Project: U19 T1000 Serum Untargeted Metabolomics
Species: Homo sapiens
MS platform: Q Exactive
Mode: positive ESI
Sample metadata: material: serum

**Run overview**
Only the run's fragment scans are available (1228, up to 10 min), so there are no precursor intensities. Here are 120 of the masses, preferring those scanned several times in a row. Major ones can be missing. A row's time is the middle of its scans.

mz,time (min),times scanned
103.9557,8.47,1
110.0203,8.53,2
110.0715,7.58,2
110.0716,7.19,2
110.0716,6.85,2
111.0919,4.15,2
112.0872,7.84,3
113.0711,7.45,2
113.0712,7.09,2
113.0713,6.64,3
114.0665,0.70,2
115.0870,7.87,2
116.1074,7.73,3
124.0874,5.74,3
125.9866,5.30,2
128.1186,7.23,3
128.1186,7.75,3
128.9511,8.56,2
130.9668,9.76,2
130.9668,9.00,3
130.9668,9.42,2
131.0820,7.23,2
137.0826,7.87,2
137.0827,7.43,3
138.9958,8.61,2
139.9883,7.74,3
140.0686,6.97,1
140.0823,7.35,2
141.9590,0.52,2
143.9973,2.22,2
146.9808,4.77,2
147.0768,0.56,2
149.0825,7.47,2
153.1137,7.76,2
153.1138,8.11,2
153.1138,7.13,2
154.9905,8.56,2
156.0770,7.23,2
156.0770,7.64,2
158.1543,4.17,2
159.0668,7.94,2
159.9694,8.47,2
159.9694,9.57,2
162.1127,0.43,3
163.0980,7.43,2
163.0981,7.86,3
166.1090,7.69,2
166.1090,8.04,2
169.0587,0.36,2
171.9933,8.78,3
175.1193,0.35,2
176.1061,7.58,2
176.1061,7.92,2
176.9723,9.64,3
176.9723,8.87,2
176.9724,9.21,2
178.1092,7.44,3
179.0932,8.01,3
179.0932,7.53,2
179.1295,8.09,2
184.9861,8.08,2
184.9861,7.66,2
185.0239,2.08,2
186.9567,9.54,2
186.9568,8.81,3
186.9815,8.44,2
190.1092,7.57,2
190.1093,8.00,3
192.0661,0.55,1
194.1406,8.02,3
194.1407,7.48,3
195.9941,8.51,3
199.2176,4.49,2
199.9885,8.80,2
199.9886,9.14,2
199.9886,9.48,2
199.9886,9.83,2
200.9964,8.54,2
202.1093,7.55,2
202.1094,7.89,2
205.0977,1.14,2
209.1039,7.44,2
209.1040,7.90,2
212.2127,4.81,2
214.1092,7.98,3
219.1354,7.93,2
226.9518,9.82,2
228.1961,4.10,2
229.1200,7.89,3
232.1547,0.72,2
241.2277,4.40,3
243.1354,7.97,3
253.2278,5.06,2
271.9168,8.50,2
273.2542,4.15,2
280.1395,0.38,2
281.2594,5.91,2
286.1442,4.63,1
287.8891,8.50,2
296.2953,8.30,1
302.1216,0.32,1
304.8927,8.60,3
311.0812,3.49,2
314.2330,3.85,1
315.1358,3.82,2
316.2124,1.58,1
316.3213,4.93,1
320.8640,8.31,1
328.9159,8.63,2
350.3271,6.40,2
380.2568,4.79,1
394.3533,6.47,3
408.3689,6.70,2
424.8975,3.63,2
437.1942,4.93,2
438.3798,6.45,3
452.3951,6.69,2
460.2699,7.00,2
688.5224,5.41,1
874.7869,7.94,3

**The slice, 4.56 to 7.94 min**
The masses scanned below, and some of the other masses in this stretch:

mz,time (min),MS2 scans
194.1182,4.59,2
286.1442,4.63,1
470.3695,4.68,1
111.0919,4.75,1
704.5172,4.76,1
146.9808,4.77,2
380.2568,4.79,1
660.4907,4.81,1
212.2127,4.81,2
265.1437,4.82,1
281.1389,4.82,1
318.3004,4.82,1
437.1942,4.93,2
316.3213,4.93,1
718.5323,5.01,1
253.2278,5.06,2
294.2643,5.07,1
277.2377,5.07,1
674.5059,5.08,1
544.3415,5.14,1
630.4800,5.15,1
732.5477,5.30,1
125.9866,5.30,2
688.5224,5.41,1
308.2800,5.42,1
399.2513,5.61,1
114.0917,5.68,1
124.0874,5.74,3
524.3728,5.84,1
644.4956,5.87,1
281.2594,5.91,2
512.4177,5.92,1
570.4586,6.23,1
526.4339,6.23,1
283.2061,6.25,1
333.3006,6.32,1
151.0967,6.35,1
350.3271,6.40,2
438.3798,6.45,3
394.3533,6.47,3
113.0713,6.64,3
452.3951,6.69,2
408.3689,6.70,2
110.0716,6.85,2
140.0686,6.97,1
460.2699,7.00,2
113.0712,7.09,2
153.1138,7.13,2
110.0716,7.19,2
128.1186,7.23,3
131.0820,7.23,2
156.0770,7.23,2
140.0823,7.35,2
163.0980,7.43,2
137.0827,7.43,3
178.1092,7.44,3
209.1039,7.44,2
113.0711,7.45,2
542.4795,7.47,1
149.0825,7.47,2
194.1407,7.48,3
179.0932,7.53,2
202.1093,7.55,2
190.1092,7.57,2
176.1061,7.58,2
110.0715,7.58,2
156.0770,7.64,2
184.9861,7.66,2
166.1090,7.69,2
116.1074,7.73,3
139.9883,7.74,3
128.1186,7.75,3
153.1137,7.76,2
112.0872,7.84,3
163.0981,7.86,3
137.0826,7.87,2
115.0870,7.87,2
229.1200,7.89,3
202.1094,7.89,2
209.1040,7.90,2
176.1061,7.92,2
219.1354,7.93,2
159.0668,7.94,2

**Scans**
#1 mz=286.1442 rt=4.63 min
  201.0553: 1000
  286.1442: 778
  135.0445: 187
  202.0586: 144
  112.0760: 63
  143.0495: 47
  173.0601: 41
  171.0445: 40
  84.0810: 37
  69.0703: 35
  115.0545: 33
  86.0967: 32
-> Neutral formula C17H19NO3 ([M+H]+); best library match Piperine, SMILES O=C(C=CC=Cc1ccc2c(c1)OCO2)N1CCCCC1.
Peak assignments:
  69.0703 C5H9+
  84.0810 C5H10N+ tetrahydropyridinium (piperidine type)
  86.0967 C5H12N+ (piece *N1CCCCC1)
  112.0760 C6H10NO+ (piece *C(=O)N1CCCCC1)
  115.0545 C9H7+ (loss of C8H13NO3)
  135.0445 C8H7O2+ (loss of C9H13NO)
  143.0495 C10H7O+ (loss of C7H13NO2)
  171.0445 C11H7O2+ (loss of C6H13NO)
  173.0601 C11H9O2+ (piece *C=CC=Cc1ccc2c(c1)OCO2)
  201.0553 C12H9O3+ (piece *C(=O)C=CC=Cc1ccc2c(c1)OCO2)
  286.1442 C17H20NO3+ precursor

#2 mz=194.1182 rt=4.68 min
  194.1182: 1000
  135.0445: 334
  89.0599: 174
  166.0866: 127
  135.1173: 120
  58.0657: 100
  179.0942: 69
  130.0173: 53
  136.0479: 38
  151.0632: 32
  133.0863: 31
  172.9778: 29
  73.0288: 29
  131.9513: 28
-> The ion is C11H16NO2+.
Chance of each structure:
  (3-carboxyphenyl)methyl-trimethylazanium, C[N+](C)(C)Cc1cccc(C(=O)O)c1 as [M]+ 0.22
  (4-carboxyphenyl)methyl-trimethylazanium, C[N+](C)(C)Cc1ccc(C(=O)O)cc1 as [M]+ 0.17
  1,3-Benzodioxolylbutanamine, CCC(N)Cc1ccc2c(c1)OCO2 as [M+H]+ 0.11
  C[N+](C)(C)CC(=O)c1ccc(O)cc1 as [M]+ (in silico) 0.03
  something else 0.47
Peak assignments:
  58.0657 C3H8N+ (loss of C8H8O2)
  73.0288 C3H5O2+ (loss of C8H11N)
  135.0445 C8H7O2+ (loss of C3H9N)
  135.1173 C10H15+ (loss of CHNO2)
  166.0866 C9H12NO2+ (loss of C2H4)
  179.0942 C10H13NO2+•
  194.1182 C11H16NO2+ precursor

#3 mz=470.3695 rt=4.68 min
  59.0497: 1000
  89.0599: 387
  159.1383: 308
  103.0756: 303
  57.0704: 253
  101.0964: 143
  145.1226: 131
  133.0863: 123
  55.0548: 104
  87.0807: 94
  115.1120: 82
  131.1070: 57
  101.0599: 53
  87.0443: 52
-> Ion C23H52NO8+, likely [M+NH4]+ of C23H48O8; structure open. Likely class: Organooxygen compounds.
Chance of each structure for C23H48O8 [M+NH4]+:
  CCCCOCCCOCCOCCOCCOCCOCCOCCOCCCC (in silico) 0.08
  CCCCCOCCOCCOCCOCCOCCOCCOCCOCCCC 0.04
  something else 0.88
Peak assignments:
  55.0548 C4H7+
  57.0704 C4H9+
  59.0497 C3H7O+
  87.0443 C4H7O2+
  87.0807 C5H11O+
  89.0599 C4H9O2+
  101.0599 C5H9O2+
  101.0964 C6H13O+
  103.0756 C5H11O2+
  115.1120 C7H15O+
  131.1070 C7H15O2+
  133.0863 C6H13O3+
  145.1226 C8H17O2+
  159.1383 C9H19O2+

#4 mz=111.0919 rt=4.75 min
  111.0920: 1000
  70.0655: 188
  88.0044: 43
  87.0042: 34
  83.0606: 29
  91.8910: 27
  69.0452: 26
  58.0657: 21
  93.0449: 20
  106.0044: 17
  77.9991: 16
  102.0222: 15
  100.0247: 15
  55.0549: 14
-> The ion is C6H11N2+.
Peak assignments:
  55.0549 C4H7+ (loss of C2H4N2)
  58.0657 C3H8N+ (loss of C3H3N)
  69.0452 C3H5N2+ (loss of C3H6)
  70.0655 C4H8N+ (loss of C2H3N)
  83.0606 C4H7N2+ (loss of C2H4)
  111.0920 C6H11N2+ precursor

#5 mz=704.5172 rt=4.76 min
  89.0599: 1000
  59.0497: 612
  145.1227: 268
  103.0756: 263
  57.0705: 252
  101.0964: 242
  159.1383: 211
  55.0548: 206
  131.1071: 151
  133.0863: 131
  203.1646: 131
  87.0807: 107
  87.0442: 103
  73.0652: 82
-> Ion C34H74NO13+, likely [M+NH4]+ of C34H70O13; structure open. Likely class: Organooxygen compounds.
Peak assignments:
  55.0548 C4H7+
  57.0705 C4H9+
  59.0497 C3H7O+
  73.0652 C4H9O+
  87.0442 C4H7O2+
  87.0807 C5H11O+
  89.0599 C4H9O2+
  101.0964 C6H13O+
  103.0756 C5H11O2+
  131.1071 C7H15O2+
  133.0863 C6H13O3+
  145.1227 C8H17O2+
  159.1383 C9H19O2+
  203.1646 C11H23O3+

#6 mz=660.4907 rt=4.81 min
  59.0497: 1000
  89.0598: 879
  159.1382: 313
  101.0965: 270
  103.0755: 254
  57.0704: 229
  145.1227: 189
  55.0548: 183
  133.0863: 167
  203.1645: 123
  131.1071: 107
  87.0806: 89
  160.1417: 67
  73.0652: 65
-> Ion C32H70NO12+, likely [M+NH4]+ of C32H66O12; structure open. Likely class: Organooxygen compounds.
Peak assignments:
  55.0548 C4H7+
  57.0704 C4H9+
  59.0497 C3H7O+
  73.0652 C4H9O+
  87.0806 C5H11O+
  89.0598 C4H9O2+
  101.0965 C6H13O+
  103.0755 C5H11O2+
  131.1071 C7H15O2+
  133.0863 C6H13O3+
  145.1227 C8H17O2+
  159.1382 C9H19O2+
  203.1645 C11H23O3+

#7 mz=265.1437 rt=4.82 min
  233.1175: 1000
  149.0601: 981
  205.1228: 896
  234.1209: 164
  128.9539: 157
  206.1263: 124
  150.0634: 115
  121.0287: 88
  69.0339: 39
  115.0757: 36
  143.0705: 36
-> Ion C15H21O4+, likely [M+H]+ of C15H20O4; structure open. Likely class: Organooxygen compounds.
Chance of each structure for C15H20O4 [M+H]+:
  methyl 6-(4-ethoxyphenyl)-6-oxohexanoate, CCOc1ccc(C(=O)CCCCC(=O)OC)cc1 0.44
  something else 0.56
Peak assignments:
  121.0287 C7H5O2+ (loss of C8H16O2)
  149.0601 C9H9O2+ (loss of C6H12O2)
  205.1228 C13H17O2+ (loss of C2H4O2)
  233.1175 C14H17O3+ (loss of CH4O)

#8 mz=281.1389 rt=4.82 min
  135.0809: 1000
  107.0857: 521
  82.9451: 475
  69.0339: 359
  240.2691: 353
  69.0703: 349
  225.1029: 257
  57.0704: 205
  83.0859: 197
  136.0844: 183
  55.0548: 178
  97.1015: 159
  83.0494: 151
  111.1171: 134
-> The ion is C15H21O5+.
Peak assignments:
  55.0548 C4H7+
  57.0704 C4H9+
  69.0339 C4H5O+
  69.0703 C5H9+
  83.0494 C5H7O+ (loss of C10H14O4)
  83.0859 C6H11+ (loss of C9H10O5)
  97.1015 C7H13+ (loss of C8H8O5)
  107.0857 C8H11+ (loss of C7H10O5)
  111.1171 C8H15+ (loss of C7H6O5)
  135.0809 C9H11O+ (loss of C6H10O4)

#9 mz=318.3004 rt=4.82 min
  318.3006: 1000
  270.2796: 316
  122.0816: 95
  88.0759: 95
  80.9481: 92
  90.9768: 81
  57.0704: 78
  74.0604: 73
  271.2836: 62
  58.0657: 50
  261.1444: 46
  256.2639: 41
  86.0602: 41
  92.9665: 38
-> The ion is C18H40NO3+.
Peak assignments:
  57.0704 C4H9+
  58.0657 C3H8N+
  74.0604 C3H8NO+
  86.0602 C4H8NO+
  88.0759 C4H10NO+
  122.0816 C4H12NO3+ (loss of C14H28)
  256.2639 C16H34NO+ (loss of C2H6O2)
  270.2796 C17H36NO+ (loss of CH4O2)
  318.3006 C18H40NO3+ precursor

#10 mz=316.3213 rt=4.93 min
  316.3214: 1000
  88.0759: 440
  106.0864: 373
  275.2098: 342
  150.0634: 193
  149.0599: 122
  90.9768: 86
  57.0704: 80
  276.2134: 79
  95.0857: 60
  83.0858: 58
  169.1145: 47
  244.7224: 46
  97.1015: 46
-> The ion is C19H42NO2+.
Peak assignments:
  57.0704 C4H9+
  83.0858 C6H11+
  95.0857 C7H11+
  97.1015 C7H13+
  316.3214 C19H42NO2+ precursor

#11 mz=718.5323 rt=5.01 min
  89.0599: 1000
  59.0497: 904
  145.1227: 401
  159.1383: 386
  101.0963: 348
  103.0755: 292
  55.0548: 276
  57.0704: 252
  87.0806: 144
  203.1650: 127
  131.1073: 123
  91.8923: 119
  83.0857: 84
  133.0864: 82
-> Ion C35H76NO13+, likely [M+NH4]+ of C35H72O13; structure open. Likely class: Organooxygen compounds.
Peak assignments:
  55.0548 C4H7+
  57.0704 C4H9+
  59.0497 C3H7O+
  83.0857 C6H11+
  87.0806 C5H11O+
  89.0599 C4H9O2+
  101.0963 C6H13O+
  103.0755 C5H11O2+
  131.1073 C7H15O2+
  133.0864 C6H13O3+
  145.1227 C8H17O2+
  159.1383 C9H19O2+
  203.1650 C11H23O3+

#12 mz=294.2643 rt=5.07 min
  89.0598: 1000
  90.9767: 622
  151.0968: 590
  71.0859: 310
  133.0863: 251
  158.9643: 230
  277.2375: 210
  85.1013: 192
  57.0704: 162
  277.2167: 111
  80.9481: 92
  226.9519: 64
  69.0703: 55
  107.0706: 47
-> Ion C15H36NO4+, likely [M+NH4]+ of C15H32O4; structure open.
Chance of each structure for C15H32O4 [M+NH4]+:
  2-[2-(2-nonoxyethoxy)ethoxy]ethanol, CCCCCCCCCOCCOCCOCCO 0.49
  2-[2-[2-(7-methyloctoxy)ethoxy]ethoxy]ethanol, CC(C)CCCCCCOCCOCCOCCO 0.04
  2-[2-[2-(6-methyloctoxy)ethoxy]ethoxy]ethanol, CCC(C)CCCCCOCCOCCOCCO 0.04
  something else 0.43
Peak assignments:
  57.0704 C4H9+
  69.0703 C5H9+
  71.0859 C5H11+
  85.1013 C6H13+
  107.0706 C4H11O3+ (loss of C11H25NO)
  151.0968 C6H15O4+ (loss of C9H21N)
  277.2375 C15H33O4+ (loss of NH3)

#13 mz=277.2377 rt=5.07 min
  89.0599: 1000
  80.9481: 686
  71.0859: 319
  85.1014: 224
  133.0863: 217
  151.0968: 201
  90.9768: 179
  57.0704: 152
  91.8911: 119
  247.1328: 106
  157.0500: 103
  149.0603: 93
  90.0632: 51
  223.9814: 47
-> Comes out with scan 12, and the two masses fit one molecule, C15H32O4, as [M+NH4]+ there and [M+H]+ here. Tentatively 2-[2-(2-nonoxyethoxy)ethoxy]ethanol, CCCCCCCCCOCCOCCOCCO (C15H32O4, [M+H]+). Likely class: Organooxygen compounds.
Chance of each structure for C15H32O4 [M+H]+:
  2-[2-(2-nonoxyethoxy)ethoxy]ethanol, CCCCCCCCCOCCOCCOCCO 0.69
  something else 0.31
Peak assignments:
  57.0704 C4H9+
  71.0859 C5H11+
  85.1014 C6H13+ (loss of C9H20O4)
  151.0968 C6H15O4+ (loss of C9H18)

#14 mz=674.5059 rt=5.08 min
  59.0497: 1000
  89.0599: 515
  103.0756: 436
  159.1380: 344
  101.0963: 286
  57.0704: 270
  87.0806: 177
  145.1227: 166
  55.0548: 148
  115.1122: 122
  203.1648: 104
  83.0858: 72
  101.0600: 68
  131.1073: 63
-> Ion C33H72NO12+, likely [M+NH4]+ of C33H68O12; structure open. Likely class: Organooxygen compounds.
Peak assignments:
  55.0548 C4H7+
  57.0704 C4H9+
  59.0497 C3H7O+
  83.0858 C6H11+
  87.0806 C5H11O+
  89.0599 C4H9O2+
  101.0600 C5H9O2+
  101.0963 C6H13O+
  103.0756 C5H11O2+
  115.1122 C7H15O+
  131.1073 C7H15O2+
  145.1227 C8H17O2+
  159.1380 C9H19O2+
  203.1648 C11H23O3+

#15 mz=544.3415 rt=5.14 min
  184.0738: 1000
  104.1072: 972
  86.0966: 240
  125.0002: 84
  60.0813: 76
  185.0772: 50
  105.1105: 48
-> Fragments are those of a lysophosphatidylcholine. Mass fits LPC 20:4, C28H50NO7P, as [M+H]+.
Peak assignments:
  60.0813 C3H10N+
  86.0966 C5H12N+
  104.1072 C5H14NO+
  125.0002 C2H6O4P+
  184.0738 C5H15NO4P+

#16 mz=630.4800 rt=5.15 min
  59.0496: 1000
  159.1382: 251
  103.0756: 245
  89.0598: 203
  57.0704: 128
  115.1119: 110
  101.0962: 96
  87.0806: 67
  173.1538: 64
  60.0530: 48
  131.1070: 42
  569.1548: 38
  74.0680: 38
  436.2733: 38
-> Ion C31H68NO11+, likely [M+NH4]+ of C31H64O11; structure open. Likely class: Organooxygen compounds.
Peak assignments:
  57.0704 C4H9+
  59.0496 C3H7O+
  87.0806 C5H11O+
  89.0598 C4H9O2+
  101.0962 C6H13O+
  103.0756 C5H11O2+
  115.1119 C7H15O+
  131.1070 C7H15O2+
  159.1382 C9H19O2+
  173.1538 C10H21O2+

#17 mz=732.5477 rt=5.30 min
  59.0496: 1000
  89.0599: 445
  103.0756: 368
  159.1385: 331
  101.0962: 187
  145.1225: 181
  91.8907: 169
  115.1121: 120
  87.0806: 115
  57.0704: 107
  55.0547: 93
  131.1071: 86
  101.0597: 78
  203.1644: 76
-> Ion C36H78NO13+, likely [M+NH4]+ of C36H74O13; structure open. Likely class: Organooxygen compounds.
Peak assignments:
  55.0547 C4H7+
  57.0704 C4H9+
  59.0496 C3H7O+
  87.0806 C5H11O+
  89.0599 C4H9O2+
  101.0597 C5H9O2+
  101.0962 C6H13O+
  103.0756 C5H11O2+
  115.1121 C7H15O+
  131.1071 C7H15O2+
  145.1225 C8H17O2+
  159.1385 C9H19O2+
  203.1644 C11H23O3+

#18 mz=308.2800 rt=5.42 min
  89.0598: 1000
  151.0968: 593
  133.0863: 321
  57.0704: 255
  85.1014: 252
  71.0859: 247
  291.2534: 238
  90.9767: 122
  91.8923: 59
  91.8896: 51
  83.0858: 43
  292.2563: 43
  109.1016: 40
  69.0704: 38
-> Ion C16H38NO4+, likely [M+NH4]+ of C16H34O4; structure open. Likely class: Organooxygen compounds.
Chance of each structure for C16H34O4 [M+NH4]+:
  2-[2-(2-decoxyethoxy)ethoxy]ethanol, CCCCCCCCCCOCCOCCOCCO 0.49
  2-[2-[2-(8-methylnonoxy)ethoxy]ethoxy]ethanol, CC(C)CCCCCCCOCCOCCOCCO 0.14
  2-[2-[2-(3-methylnonoxy)ethoxy]ethoxy]ethanol, CCCCCCC(C)CCOCCOCCOCCO 0.06
  2-[2-[2-(7-methylnonoxy)ethoxy]ethoxy]ethanol, CCC(C)CCCCCCOCCOCCOCCO 0.04
  something else 0.27
Peak assignments:
  57.0704 C4H9+
  71.0859 C5H11+
  83.0858 C6H11+
  85.1014 C6H13+
  151.0968 C6H15O4+ (loss of C10H23N)
  291.2534 C16H35O4+ (loss of NH3)

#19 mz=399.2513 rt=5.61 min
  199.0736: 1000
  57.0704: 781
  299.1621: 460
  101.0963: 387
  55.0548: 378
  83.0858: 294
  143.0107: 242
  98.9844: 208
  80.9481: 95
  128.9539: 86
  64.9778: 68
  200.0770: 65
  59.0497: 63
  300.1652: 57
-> The ion is C18H40O7P+. Likely class: Organic phosphoric acids and derivatives.
Peak assignments:
  55.0548 C4H7+
  57.0704 C4H9+
  59.0497 C3H7O+
  83.0858 C6H11+
  98.9844 H4O4P+
  101.0963 C6H13O+
  143.0107 C2H8O5P+
  199.0736 C6H16O5P+
  299.1621 C12H28O6P+ (loss of C6H12O)

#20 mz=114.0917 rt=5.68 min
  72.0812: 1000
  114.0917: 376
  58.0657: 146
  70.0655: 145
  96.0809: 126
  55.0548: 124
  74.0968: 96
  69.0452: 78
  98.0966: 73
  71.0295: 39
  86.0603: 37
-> The ion is C6H12NO+.
Peak assignments:
  55.0548 C4H7+ (loss of C2H5NO)
  58.0657 C3H8N+ (loss of C3H4O)
  70.0655 C4H8N+ (loss of C2H4O)
  72.0812 C4H10N+ (loss of C2H2O)
  96.0809 C6H10N+ (loss of H2O)
  114.0917 C6H12NO+ precursor

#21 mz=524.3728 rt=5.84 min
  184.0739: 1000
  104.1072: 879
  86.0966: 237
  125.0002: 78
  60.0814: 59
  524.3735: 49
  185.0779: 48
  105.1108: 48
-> Level 3: LPC 18:0 | C26H54NO7P | [M+H]+.
Peak assignments:
  60.0814 C3H10N+
  86.0966 C5H12N+
  104.1072 C5H14NO+
  125.0002 C2H6O4P+
  184.0739 C5H15NO4P+
  524.3735 C26H55NO7P+ precursor

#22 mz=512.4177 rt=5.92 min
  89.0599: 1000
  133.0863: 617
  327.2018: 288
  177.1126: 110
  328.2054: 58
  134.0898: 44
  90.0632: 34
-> Ion C26H58NO8+, likely [M+NH4]+ of C26H54O8; structure open. Likely class: Organooxygen compounds.
Peak assignments:
  89.0599 C4H9O2+
  133.0863 C6H13O3+
  177.1126 C8H17O4+
  327.2018 C14H31O8+ (loss of C12H27N)

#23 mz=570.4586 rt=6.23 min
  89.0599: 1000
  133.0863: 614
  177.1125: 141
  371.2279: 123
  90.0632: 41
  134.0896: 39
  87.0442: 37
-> Ion C29H64NO9+, likely [M+NH4]+ of C29H60O9; structure open. Likely class: Organooxygen compounds.
Chance of each structure for C29H60O9 [M+NH4]+:
  CCCCCCCCCCCC(C)OCCOCCOCCOCCOCCOCCOCCOCCO 0.26
  CCCCCCCCCCCCCOCCOCCOCCOCCOCCOCCOCCOCCO 0.14
  CCCCCCCCCCC(CC)OCCOCCOCCOCCOCCOCCOCCOCCO (in silico) 0.04
  CCCCCCC(CCCCCC)OCCOCCOCCOCCOCCOCCOCCOCCO (in silico) 0.03
  something else 0.53
Peak assignments:
  89.0599 C4H9O2+
  133.0863 C6H13O3+
  177.1125 C8H17O4+
  371.2279 C16H35O9+ (loss of C13H29N)

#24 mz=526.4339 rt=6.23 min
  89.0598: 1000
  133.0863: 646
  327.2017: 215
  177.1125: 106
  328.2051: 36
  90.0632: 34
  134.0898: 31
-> Ion C27H60NO8+, likely [M+NH4]+ of C27H56O8; structure open. Likely class: Organooxygen compounds.
Chance of each structure for C27H56O8 [M+NH4]+:
  CCCCCCCCCCCCCOCCOCCOCCOCCOCCOCCOCCO 0.19
  CCCCCCCCCCCC(C)OCCOCCOCCOCCOCCOCCOCCO (in silico) 0.10
  something else 0.71
Peak assignments:
  327.2017 C14H31O8+ (loss of C13H29N)

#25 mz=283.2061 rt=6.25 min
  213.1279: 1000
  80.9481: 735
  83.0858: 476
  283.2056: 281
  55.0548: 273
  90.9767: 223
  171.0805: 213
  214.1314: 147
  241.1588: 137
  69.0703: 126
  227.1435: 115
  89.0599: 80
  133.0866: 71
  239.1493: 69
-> The ion is C20H27O+.
Chance of each structure for C20H26O [M+H]+:
  CC(C)=CCCc1c(C)ccc2cc(C(C)C)c(O)cc12 0.16
  5,5,9-trimethyl-3-propan-2-yl-7,8-dihydro-6H-anthracen-2-ol, Cc1c2c(cc3cc(C(C)C)c(O)cc13)C(C)(C)CCC2 0.11
  something else 0.73
Peak assignments:
  55.0548 C4H7+
  69.0703 C5H9+
  83.0858 C6H11+
  171.0805 C12H11O+ (loss of C8H16)
  213.1279 C15H17O+ (loss of C5H10)
  227.1435 C16H19O+ (loss of C4H8)
  241.1588 C17H21O+ (loss of C3H6)
  283.2056 C20H27O+ precursor

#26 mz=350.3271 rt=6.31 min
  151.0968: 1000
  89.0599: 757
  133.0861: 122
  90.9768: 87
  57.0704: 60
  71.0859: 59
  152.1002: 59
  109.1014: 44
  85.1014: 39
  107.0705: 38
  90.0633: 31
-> Ion C19H44NO4+, likely [M+NH4]+ of C19H40O4; structure open.
Chance of each structure for C19H40O4 [M+NH4]+:
  2-[2-(2-tridecoxyethoxy)ethoxy]ethanol, CCCCCCCCCCCCCOCCOCCOCCO 0.50
  2-[2-(2-tridecan-2-yloxyethoxy)ethoxy]ethanol, CCCCCCCCCCCC(C)OCCOCCOCCO 0.09
  something else 0.41
Peak assignments:
  57.0704 C4H9+
  71.0859 C5H11+
  109.1014 C8H13+
  151.0968 C6H15O4+ (loss of C13H29N)

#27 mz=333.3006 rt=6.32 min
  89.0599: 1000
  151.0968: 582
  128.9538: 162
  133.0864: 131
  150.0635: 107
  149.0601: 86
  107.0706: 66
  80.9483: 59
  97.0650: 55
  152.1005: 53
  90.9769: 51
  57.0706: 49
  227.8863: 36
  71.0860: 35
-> Elutes with scan 26, and together they fit one molecule, C19H40O4, as [M+NH4]+ there and [M+H]+ here. Tentatively 2-[2-(2-tridecoxyethoxy)ethoxy]ethanol, CCCCCCCCCCCCCOCCOCCOCCO or a related isomer (C19H40O4, [M+H]+). Likely class: Organooxygen compounds.
Peak assignments:
  57.0706 C4H9+
  97.0650 C6H9O+
  107.0706 C4H11O3+
  151.0968 C6H15O4+ (loss of C13H26)

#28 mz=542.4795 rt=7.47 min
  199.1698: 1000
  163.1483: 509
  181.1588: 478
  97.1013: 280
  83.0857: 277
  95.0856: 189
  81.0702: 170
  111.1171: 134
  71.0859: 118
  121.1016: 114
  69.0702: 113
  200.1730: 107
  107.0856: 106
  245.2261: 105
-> Ion C32H64NO5+; neutral C32H60O5, RDBE 3; structure open.
Peak assignments:
  69.0702 C5H9+
  71.0859 C5H11+
  81.0702 C6H9+
  83.0857 C6H11+
  95.0856 C7H11+
  97.1013 C7H13+
  107.0856 C8H11+
  111.1171 C8H15+
  121.1016 C9H13+
  163.1483 C12H19+
  181.1588 C12H21O+
  199.1698 C12H23O2+
  245.2261 C18H29+

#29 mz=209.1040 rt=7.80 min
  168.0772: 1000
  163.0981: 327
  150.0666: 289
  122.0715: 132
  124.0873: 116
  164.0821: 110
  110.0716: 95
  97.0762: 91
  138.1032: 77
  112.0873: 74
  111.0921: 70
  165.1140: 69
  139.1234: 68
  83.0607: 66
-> Tentative composition C9H13N4O2+.
Peak assignments:
  83.0607 C4H7N2+ (loss of C5H6N2O2)
  97.0762 C5H9N2+ (loss of C4H4N2O2)
  110.0716 C5H8N3+ (loss of C4H5NO2)
  111.0921 C6H11N2+ (loss of C3H2N2O2)
  112.0873 C5H10N3+ (loss of C4H3NO2)
  122.0715 C6H8N3+ (loss of C3H5NO2)
  124.0873 C6H10N3+ (loss of C3H3NO2)
  138.1032 C7H12N3+ (loss of C2HNO2)
  150.0666 C7H8N3O+ (loss of C2H5NO)
  163.0981 C8H11N4+ (loss of CH2O2)
  164.0821 C8H10N3O+ (loss of CH3NO)
  165.1140 C8H13N4+ (loss of CO2)
  168.0772 C7H10N3O2+ (loss of C2H3N)

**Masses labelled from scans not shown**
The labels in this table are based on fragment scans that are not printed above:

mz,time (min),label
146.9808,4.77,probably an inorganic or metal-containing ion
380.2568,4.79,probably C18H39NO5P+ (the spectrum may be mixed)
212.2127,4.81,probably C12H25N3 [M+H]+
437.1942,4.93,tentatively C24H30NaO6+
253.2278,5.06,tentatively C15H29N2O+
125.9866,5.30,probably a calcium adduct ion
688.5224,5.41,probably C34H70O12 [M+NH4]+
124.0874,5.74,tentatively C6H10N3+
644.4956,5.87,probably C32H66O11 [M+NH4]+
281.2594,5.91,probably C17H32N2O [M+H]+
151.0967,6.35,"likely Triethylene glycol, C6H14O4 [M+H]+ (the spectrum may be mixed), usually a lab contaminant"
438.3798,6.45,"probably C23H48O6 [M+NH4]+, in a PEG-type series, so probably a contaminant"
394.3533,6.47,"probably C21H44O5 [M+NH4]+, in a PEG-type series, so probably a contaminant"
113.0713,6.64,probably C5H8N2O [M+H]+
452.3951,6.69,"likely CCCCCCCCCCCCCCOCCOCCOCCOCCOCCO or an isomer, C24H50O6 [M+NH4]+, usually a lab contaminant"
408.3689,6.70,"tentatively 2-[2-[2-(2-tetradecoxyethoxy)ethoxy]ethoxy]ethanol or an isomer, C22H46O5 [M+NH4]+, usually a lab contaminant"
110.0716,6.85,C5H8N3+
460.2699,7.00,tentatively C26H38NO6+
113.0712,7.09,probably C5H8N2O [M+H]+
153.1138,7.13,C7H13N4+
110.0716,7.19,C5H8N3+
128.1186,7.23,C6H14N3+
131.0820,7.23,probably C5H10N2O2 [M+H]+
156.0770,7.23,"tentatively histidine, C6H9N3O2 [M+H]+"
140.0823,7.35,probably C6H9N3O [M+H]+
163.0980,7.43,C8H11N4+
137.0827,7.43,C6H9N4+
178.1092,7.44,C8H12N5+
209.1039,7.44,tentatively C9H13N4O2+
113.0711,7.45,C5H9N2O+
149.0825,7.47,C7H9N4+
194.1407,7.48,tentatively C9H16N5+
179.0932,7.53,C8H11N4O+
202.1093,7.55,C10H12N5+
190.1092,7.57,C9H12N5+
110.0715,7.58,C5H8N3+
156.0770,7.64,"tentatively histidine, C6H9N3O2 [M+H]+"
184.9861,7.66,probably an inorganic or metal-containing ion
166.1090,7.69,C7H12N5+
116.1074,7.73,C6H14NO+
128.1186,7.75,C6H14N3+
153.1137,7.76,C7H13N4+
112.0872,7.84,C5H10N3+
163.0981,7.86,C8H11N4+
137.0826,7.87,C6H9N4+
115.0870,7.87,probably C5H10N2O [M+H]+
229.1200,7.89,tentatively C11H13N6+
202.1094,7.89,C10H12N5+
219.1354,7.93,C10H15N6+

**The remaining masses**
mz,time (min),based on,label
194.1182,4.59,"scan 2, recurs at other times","C11H16NO2+ (perhaps background, or a peak's tail)"
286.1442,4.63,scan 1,"putatively Piperine, C17H19NO3 [M+H]+"
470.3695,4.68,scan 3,probably C23H48O8 [M+NH4]+
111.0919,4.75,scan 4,C6H11N2+
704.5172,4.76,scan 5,probably C34H70O13 [M+NH4]+
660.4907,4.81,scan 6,probably C32H66O12 [M+NH4]+
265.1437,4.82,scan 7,probably C15H20O4 [M+H]+
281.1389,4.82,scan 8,C15H21O5+
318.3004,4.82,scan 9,C18H40NO3+
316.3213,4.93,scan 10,C19H42NO2+
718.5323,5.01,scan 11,probably C35H72O13 [M+NH4]+
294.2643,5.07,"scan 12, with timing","probably [M+NH4]+ of the molecule that gives 277.2377 (tentatively 2-[2-(2-nonoxyethoxy)ethoxy]ethanol), usually a lab contaminant"
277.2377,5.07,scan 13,"tentatively 2-[2-(2-nonoxyethoxy)ethoxy]ethanol, C15H32O4 [M+H]+, usually a lab contaminant"
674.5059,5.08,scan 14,probably C33H68O12 [M+NH4]+
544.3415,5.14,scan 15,"LPC 20:4, C28H50NO7P [M+H]+"
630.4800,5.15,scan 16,probably C31H64O11 [M+NH4]+
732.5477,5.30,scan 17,probably C36H74O13 [M+NH4]+
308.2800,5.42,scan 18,probably C16H34O4 [M+NH4]+
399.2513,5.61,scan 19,C18H40O7P+
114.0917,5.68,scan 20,C6H12NO+
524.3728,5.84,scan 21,"LPC 18:0, C26H54NO7P [M+H]+"
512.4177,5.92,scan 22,"probably C26H54O8 [M+NH4]+, in a PEG-type series, so probably a contaminant"
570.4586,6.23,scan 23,"probably C29H60O9 [M+NH4]+, in a PEG-type series, so probably a contaminant"
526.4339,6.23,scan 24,"probably C27H56O8 [M+NH4]+, in a PEG-type series, so probably a contaminant"
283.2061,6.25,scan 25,C20H27O+
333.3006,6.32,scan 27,"tentatively 2-[2-(2-tridecoxyethoxy)ethoxy]ethanol or an isomer, C19H40O4 [M+H]+, usually a lab contaminant"
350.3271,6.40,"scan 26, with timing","probably [M+NH4]+ of the molecule that gives 333.3006 (tentatively 2-[2-(2-tridecoxyethoxy)ethoxy]ethanol or an isomer), usually a lab contaminant"
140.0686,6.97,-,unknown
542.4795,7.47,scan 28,C32H64NO5+
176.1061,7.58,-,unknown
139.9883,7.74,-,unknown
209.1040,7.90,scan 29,tentatively C9H13N4O2+
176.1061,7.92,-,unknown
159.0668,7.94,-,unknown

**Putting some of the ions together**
- At 5.07 min, 2 masses probably come from one molecule, tentatively 2-[2-(2-nonoxyethoxy)ethoxy]ethanol (C15H32O4), usually a lab contaminant: 277.2377 [M+H]+ and 294.2643 [M+NH4]+.
- At 6.32 min, 2 masses probably come from one molecule, tentatively 2-[2-(2-tridecoxyethoxy)ethoxy]ethanol or an isomer (C19H40O4), usually a lab contaminant: 333.3006 [M+H]+ and 350.3271 [M+NH4]+.